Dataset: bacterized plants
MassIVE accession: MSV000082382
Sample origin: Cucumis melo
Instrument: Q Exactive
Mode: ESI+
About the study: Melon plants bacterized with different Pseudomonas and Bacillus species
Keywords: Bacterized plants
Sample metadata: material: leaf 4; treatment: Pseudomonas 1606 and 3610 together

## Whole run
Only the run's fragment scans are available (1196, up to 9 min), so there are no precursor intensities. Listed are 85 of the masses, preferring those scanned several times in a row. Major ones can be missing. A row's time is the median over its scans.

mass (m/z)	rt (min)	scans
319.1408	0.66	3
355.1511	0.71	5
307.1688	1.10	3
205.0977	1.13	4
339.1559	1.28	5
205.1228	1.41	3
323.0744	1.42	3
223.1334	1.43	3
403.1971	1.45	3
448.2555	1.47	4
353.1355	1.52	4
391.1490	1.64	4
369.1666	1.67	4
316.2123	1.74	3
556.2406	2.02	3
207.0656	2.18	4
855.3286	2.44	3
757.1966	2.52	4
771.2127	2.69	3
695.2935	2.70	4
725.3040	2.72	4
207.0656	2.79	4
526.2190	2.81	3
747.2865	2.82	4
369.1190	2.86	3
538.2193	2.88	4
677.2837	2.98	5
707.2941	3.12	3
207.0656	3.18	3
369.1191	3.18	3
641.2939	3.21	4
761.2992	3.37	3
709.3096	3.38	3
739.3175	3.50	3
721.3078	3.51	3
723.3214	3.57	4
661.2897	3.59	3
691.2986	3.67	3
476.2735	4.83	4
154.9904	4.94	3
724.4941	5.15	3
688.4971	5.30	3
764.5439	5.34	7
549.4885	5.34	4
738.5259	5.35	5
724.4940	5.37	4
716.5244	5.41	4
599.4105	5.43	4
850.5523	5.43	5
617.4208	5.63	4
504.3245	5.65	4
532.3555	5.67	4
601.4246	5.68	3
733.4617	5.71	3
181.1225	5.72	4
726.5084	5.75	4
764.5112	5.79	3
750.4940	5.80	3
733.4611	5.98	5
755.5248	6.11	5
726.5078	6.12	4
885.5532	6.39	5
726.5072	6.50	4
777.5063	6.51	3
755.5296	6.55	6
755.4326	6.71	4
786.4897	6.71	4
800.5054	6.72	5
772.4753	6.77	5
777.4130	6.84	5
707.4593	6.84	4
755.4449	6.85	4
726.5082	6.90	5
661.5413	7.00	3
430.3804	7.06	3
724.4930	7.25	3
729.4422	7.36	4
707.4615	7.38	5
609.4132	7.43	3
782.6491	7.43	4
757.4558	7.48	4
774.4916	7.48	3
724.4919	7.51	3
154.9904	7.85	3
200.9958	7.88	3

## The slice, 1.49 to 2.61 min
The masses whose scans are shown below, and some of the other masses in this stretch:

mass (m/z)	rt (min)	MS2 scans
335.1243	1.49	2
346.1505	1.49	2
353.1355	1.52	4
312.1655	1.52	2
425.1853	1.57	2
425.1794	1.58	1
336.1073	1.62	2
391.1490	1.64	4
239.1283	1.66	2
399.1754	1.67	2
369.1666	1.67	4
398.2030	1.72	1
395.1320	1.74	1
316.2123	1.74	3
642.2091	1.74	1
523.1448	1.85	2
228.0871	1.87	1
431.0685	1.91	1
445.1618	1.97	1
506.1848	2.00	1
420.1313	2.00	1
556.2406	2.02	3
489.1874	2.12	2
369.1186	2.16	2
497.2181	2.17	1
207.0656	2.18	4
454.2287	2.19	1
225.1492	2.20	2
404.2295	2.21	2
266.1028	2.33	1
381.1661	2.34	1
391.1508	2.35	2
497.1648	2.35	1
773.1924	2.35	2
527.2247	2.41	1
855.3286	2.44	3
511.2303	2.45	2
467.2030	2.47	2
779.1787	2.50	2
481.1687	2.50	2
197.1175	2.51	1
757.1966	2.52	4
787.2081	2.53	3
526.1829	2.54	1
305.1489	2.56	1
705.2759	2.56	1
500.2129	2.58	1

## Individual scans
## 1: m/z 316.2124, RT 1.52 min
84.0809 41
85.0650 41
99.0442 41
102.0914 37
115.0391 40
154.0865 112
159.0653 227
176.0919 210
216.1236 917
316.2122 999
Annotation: Tentatively COC(=O)CCC(=O)OCCN1C(C)(C)CC(O)CC1(C)C (C16H29NO5, [M+H]+). Estimated probability 0.66.
Ranked candidates for C16H29NO5 [M+H]+: COC(=O)CCC(=O)OCCN1C(C)(C)CC(O)CC1(C)C (0.66); C=C(CC(=O)OC)OOCCN1C(C)(C)CC(O)CC1(C)C (0.06); COC(=O)CCC(=O)OCCN1C(C)(C)CCC(O)C1(C)C (0.03); something else (0.25)
Peaks: m/z 316.2122 precursor; m/z 216.1236 C10H18NO4+; m/z 176.0919 C7H14NO4+; m/z 159.0653 C7H11O4+; m/z 154.0865 C8H12NO2+; m/z 115.0391 C5H7O3+; m/z 102.0914 C5H12NO+; m/z 99.0442 C5H7O2+; m/z 85.0650 C5H9O+; m/z 84.0809 C5H10N+

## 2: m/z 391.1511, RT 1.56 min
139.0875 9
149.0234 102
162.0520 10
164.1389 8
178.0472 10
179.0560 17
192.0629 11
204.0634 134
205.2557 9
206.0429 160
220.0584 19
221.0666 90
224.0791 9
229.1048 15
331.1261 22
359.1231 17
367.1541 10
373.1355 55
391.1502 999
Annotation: Ranked ion formulas (unconfirmed): C19H23N2O7+ 0.49.

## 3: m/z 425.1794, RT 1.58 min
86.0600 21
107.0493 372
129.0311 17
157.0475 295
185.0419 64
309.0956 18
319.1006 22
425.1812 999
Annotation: C19H30NaO9+; most likely C19H30O9 as [M+Na]+. No structure assigned. This ion alone may not settle the call. Estimated probability 0.77.
Peaks: m/z 425.1812 precursor; m/z 319.1006 C11H20NaO9+; m/z 309.0956 C13H18NaO7+; m/z 185.0419 C6H10NaO5+; m/z 157.0475 C5H10NaO4+; m/z 129.0311 C7H6NaO+; m/z 107.0493 C7H7O+

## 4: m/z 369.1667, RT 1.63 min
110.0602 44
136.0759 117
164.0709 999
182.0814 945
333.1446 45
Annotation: Best ion formula, uncertain: C17H25N2O7+. This ion alone may not settle the call. Estimated probability 0.82.
Peaks: m/z 333.1446 C17H21N2O5+; m/z 182.0814 C9H12NO3+; m/z 164.0709 C9H10NO2+; m/z 136.0759 C8H10NO+; m/z 110.0602 C6H8NO+

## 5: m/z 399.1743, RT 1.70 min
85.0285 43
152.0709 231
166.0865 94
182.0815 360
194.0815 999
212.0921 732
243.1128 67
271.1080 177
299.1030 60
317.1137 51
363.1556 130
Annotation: By mass alone: 152.0709 C8H10NO2+. Ranked ion formulas (unconfirmed): C16H28N2NaO8+ 0.08.

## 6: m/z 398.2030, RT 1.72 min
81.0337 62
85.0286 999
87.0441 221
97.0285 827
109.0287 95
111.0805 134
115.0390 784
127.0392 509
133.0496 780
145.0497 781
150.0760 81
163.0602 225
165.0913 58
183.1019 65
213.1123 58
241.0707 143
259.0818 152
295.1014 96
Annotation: Tentatively C=C(C)CCOC1OC(COC2OCC(O)C(O)C2O)C(O)C(O)C1O or a related isomer (C16H28O10, [M+NH4]+). Estimated probability 0.52. Class: Fatty Acyls.
Ranked candidates for C16H28O10 [M+NH4]+: C=C(C)CCOC1OC(COC2OCC(O)C(O)C2O)C(O)C(O)C1O (0.08); C=C(C)CCOC1OC(COC2OC(CO)C(O)C2O)C(O)C(O)C1O (0.05); CCC=CCOC1OC(COC2OCC(O)C(O)C2O)C(O)C(O)C1O (0.05); something else (0.82)
Peaks: m/z 213.1123 C11H17O4+; m/z 183.1019 C10H15O3+; m/z 165.0913 C10H13O2+; m/z 163.0602 C6H11O5+; m/z 150.0760 C5H12NO4+; m/z 145.0497 C6H9O4+; m/z 133.0496 C5H9O4+; m/z 127.0392 C6H7O3+; m/z 115.0390 C5H7O3+; m/z 111.0805 C7H11O+; m/z 109.0287 C6H5O2+; m/z 97.0285 C5H5O2+; m/z 87.0441 C4H7O2+; m/z 85.0286 C4H5O2+; m/z 81.0337 C5H5O+

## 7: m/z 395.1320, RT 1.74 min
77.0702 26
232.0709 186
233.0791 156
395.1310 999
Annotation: C17H24NaO9+; most likely C17H24O9 as [M+Na]+. No structure assigned. Estimated probability 0.87.
Ranked candidates for C17H24O9 [M+Na]+: COc1cc(C=CCO)c(OC)c(OC2OC(CO)C(O)C(O)C2O)c1 (0.05); C=CCc1cc(OC)c(OC2OC(CO)C(O)C(O)C2O)c(OC)c1O (in silico) (0.04); C=CC(O)c1cc(OC)c(OC2OC(CO)C(O)C(O)C2O)c(OC)c1 (0.03); something else (0.88)
Peaks: m/z 395.1310 precursor; m/z 233.0791 C11H14NaO4+; m/z 232.0709 C11H13NaO4+•

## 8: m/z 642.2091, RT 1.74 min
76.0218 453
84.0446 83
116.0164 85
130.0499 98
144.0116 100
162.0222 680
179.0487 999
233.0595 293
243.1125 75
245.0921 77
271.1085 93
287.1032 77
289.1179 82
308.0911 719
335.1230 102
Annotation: Best ion formula, uncertain: C26H36N5O12S+. Estimated probability 0.62. Class: Carboxylic acids and derivatives.
Peaks: m/z 271.1085 C15H15N2O3+; m/z 162.0222 C5H8NO3S+; m/z 144.0116 C5H6NO2S+; m/z 130.0499 C5H8NO3+; m/z 116.0164 C4H6NOS+; m/z 84.0446 C4H6NO+; m/z 76.0218 C2H6NS+

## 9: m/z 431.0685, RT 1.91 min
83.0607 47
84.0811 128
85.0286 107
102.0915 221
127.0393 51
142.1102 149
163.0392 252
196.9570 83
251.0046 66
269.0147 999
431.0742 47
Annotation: Precursor loses C6H10O5 to 269.0147. By mass alone: 127.0393 C6H7O3+, 102.0915 C5H12NO+, 85.0286 C4H5O2+, 84.0811 C5H10N+. Ranked ion formulas (unconfirmed): C14H15N4O12+ 0.24.

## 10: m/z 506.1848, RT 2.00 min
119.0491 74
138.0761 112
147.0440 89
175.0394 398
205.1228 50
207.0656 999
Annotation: Best ion formula, uncertain: C28H29ClN3O4+. Estimated probability 0.51.
Peaks: m/z 207.0656 C11H11O4+; m/z 205.1228 C13H17O2+; m/z 175.0394 C10H7O3+; m/z 147.0440 C9H7O2+; m/z 138.0761 C4H12NO4+; m/z 119.0491 C8H7O+

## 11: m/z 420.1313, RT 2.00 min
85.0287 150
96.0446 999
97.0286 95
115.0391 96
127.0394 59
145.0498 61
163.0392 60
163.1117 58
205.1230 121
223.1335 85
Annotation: By mass alone: 163.1117 C11H15O+, 145.0498 C6H9O4+, 127.0394 C6H7O3+, 115.0391 C5H7O3+, 97.0286 C5H5O2+, 96.0446 C5H6NO+, 85.0287 C4H5O2+.

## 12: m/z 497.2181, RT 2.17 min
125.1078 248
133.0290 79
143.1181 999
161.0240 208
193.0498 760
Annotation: By mass alone: 143.1181 C7H15N2O+, 125.1078 C7H13N2+. Ranked ion formulas (unconfirmed): C21H33N6O6S+ 0.09.

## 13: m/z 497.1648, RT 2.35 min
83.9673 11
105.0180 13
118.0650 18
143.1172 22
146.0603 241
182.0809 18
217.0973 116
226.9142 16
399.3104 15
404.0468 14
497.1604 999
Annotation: By mass alone: 118.0650 C8H8N+, 105.0180 C3H5O4+.

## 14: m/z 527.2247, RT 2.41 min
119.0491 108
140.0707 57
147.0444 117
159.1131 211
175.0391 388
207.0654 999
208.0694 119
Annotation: Ranked ion formulas (unconfirmed): C24H35N2O11+ 0.58. Assuming C24H35N2O11+: fragments: 207.0654 C11H11O4+, 175.0391 C10H7O3+, 159.1131 C7H15N2O2+, 147.0444 C9H7O2+, 140.0707 C7H10NO2+, 119.0491 C8H7O+.

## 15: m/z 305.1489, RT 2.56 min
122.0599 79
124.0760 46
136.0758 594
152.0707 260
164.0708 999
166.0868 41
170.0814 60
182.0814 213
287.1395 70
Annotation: Ion formula C16H21N2O4+; adduct and structure open. Estimated probability 1.00.
Peaks: m/z 287.1395 C16H19N2O3+; m/z 182.0814 C9H12NO3+; m/z 170.0814 C8H12NO3+; m/z 166.0868 C9H12NO2+; m/z 164.0708 C9H10NO2+; m/z 152.0707 C8H10NO2+; m/z 136.0758 C8H10NO+; m/z 124.0760 C7H10NO+; m/z 122.0599 C7H8NO+

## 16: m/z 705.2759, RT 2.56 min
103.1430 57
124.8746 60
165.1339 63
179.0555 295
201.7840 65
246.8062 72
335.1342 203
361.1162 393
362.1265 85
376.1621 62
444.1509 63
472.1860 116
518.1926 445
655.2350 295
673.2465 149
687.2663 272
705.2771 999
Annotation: Best formula C34H39F3N4O9 as [M+H]+; not identified further.
Peaks: m/z 705.2771 precursor; m/z 687.2663 C34H38F3N4O8+; m/z 673.2465 C33H36F3N4O8+; m/z 655.2350 C33H35F2N3O9+•; m/z 376.1621 C23H20F2N3+; m/z 362.1265 C12H22F2NO9+; m/z 179.0555 C6H11O6+; m/z 165.1339 C5H17N4O2+

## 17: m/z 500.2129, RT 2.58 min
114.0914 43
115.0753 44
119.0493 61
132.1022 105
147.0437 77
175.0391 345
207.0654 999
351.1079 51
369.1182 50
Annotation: Best ion formula, uncertain: C23H34NO11+. Estimated probability 0.79.
Ranked candidates for C23H30O11 [M+NH4]+: COc1c(C)c2c(c(OC3OC(CO)C(O)C(O)C3O)c1CC=C(C)CCC(=O)O)C(=O)OC2 (0.16); COc1c(C)c2c(c(OC3OC(CO)C(O)C(O)C3O)c1CC(C)=CCCC(=O)O)C(=O)OC2 (0.05); COc1c(C)c2c(c(O)c1CC=C(C)CCC(=O)OC1OC(CO)C(O)C(O)C1O)C(=O)OC2 (0.05); something else (0.74)
Peaks: m/z 369.1182 C17H21O9+; m/z 351.1079 C17H19O8+; m/z 207.0654 C11H11O4+; m/z 175.0391 C10H7O3+; m/z 147.0437 C9H7O2+; m/z 119.0493 C8H7O+; m/z 115.0753 C6H11O2+

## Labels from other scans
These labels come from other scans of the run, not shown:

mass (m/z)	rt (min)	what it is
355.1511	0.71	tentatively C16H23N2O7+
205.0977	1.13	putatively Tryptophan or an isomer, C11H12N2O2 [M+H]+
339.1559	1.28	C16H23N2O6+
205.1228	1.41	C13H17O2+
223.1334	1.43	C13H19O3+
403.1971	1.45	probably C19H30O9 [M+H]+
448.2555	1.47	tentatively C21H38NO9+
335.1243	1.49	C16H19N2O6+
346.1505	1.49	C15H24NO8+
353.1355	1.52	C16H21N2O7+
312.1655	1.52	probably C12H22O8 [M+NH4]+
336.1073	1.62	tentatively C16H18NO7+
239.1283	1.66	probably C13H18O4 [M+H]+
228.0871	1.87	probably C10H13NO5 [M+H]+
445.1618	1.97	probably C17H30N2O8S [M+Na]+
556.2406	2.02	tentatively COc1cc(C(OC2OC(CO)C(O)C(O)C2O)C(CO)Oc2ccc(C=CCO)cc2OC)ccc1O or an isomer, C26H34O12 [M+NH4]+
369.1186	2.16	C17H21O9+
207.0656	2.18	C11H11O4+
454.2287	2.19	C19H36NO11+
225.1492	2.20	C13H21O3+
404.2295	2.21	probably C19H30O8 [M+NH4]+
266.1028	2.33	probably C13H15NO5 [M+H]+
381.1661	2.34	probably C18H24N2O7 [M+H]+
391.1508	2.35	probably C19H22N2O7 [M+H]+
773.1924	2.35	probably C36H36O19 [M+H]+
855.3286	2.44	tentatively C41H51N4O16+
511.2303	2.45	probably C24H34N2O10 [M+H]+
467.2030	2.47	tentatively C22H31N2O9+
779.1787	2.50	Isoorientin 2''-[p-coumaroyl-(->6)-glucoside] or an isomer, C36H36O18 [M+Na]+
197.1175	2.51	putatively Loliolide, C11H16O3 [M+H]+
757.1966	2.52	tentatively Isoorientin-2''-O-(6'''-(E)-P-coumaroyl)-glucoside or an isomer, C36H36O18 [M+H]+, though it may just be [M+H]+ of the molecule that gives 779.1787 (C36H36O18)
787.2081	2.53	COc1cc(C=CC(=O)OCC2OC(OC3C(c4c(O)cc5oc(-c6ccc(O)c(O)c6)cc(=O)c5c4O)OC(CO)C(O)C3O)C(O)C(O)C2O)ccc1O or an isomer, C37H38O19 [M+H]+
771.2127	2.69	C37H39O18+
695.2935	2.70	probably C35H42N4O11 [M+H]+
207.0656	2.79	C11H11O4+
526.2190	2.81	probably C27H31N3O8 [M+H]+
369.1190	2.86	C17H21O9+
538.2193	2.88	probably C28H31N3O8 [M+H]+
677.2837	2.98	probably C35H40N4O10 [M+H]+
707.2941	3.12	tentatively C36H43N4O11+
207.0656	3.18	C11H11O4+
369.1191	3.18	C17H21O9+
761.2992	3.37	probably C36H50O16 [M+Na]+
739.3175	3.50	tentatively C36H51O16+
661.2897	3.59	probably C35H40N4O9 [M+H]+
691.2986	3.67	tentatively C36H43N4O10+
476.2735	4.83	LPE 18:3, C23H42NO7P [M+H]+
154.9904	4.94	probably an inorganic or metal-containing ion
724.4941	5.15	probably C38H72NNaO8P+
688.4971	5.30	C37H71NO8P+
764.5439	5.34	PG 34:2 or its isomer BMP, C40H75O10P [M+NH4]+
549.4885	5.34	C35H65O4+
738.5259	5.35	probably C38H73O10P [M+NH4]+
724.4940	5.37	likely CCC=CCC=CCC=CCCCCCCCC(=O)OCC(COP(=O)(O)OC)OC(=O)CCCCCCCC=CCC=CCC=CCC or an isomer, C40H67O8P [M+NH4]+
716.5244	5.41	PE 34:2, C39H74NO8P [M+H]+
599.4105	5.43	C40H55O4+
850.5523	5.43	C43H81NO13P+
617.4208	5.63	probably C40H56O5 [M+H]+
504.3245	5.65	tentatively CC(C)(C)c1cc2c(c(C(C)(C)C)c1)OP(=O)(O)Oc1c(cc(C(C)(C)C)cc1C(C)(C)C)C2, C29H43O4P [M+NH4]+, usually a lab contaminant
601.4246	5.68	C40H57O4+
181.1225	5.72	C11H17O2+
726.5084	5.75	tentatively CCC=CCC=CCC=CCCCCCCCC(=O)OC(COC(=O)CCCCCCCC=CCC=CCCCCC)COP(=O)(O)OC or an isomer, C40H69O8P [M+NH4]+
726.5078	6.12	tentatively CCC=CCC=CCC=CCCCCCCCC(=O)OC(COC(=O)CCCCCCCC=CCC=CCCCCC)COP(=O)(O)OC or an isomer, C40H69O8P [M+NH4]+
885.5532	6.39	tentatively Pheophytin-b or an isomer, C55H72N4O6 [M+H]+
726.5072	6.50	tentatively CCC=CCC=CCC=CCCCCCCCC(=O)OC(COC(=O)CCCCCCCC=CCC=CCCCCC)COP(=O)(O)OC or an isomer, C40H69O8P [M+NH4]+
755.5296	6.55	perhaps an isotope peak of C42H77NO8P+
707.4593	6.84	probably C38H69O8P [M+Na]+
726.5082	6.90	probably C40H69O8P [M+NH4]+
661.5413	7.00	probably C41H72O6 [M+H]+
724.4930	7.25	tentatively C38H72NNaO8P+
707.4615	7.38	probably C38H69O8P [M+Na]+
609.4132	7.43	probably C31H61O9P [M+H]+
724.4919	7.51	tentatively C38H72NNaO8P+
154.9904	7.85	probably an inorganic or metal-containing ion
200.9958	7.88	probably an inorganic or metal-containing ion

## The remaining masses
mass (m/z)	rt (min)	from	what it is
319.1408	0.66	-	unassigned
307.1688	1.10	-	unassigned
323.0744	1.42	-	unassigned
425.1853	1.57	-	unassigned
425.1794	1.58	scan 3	probably C19H30O9 [M+Na]+
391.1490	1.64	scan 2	unassigned
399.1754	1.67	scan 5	unassigned
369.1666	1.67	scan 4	tentatively C17H25N2O7+
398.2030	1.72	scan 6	tentatively C=C(C)CCOC1OC(COC2OCC(O)C(O)C2O)C(O)C(O)C1O or an isomer, C16H28O10 [M+NH4]+
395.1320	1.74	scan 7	probably C17H24O9 [M+Na]+
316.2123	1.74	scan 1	tentatively COC(=O)CCC(=O)OCCN1C(C)(C)CC(O)CC1(C)C, C16H29NO5 [M+H]+, usually a lab contaminant
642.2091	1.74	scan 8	tentatively C26H36N5O12S+
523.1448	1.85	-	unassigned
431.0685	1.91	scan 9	unassigned
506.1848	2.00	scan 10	tentatively C28H29ClN3O4+
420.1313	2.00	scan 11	unassigned
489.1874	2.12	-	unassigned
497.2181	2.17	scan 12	unassigned
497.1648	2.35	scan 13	unassigned
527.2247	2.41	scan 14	unassigned
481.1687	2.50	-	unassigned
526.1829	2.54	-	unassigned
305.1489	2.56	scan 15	C16H21N2O4+
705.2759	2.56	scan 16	probably C34H39F3N4O9 [M+H]+
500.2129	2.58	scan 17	tentatively C23H34NO11+
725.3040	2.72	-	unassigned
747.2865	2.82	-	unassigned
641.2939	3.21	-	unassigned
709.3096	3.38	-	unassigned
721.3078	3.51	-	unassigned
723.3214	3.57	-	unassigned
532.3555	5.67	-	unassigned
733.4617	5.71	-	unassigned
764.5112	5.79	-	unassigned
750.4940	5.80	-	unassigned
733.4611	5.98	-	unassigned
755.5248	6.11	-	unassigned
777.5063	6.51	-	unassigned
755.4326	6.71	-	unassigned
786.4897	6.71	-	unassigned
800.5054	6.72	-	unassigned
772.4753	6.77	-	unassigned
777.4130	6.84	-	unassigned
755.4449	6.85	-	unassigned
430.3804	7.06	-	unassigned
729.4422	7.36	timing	probably [M+2Na-H]+ of the molecule that gives 707.4615 (C38H69O8P)
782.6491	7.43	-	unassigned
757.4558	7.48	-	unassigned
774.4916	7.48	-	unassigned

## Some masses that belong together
- At 7.38 min, 2 masses probably come from one molecule, C38H69O8P: 707.4615 [M+Na]+ and 729.4422 [M+2Na-H]+.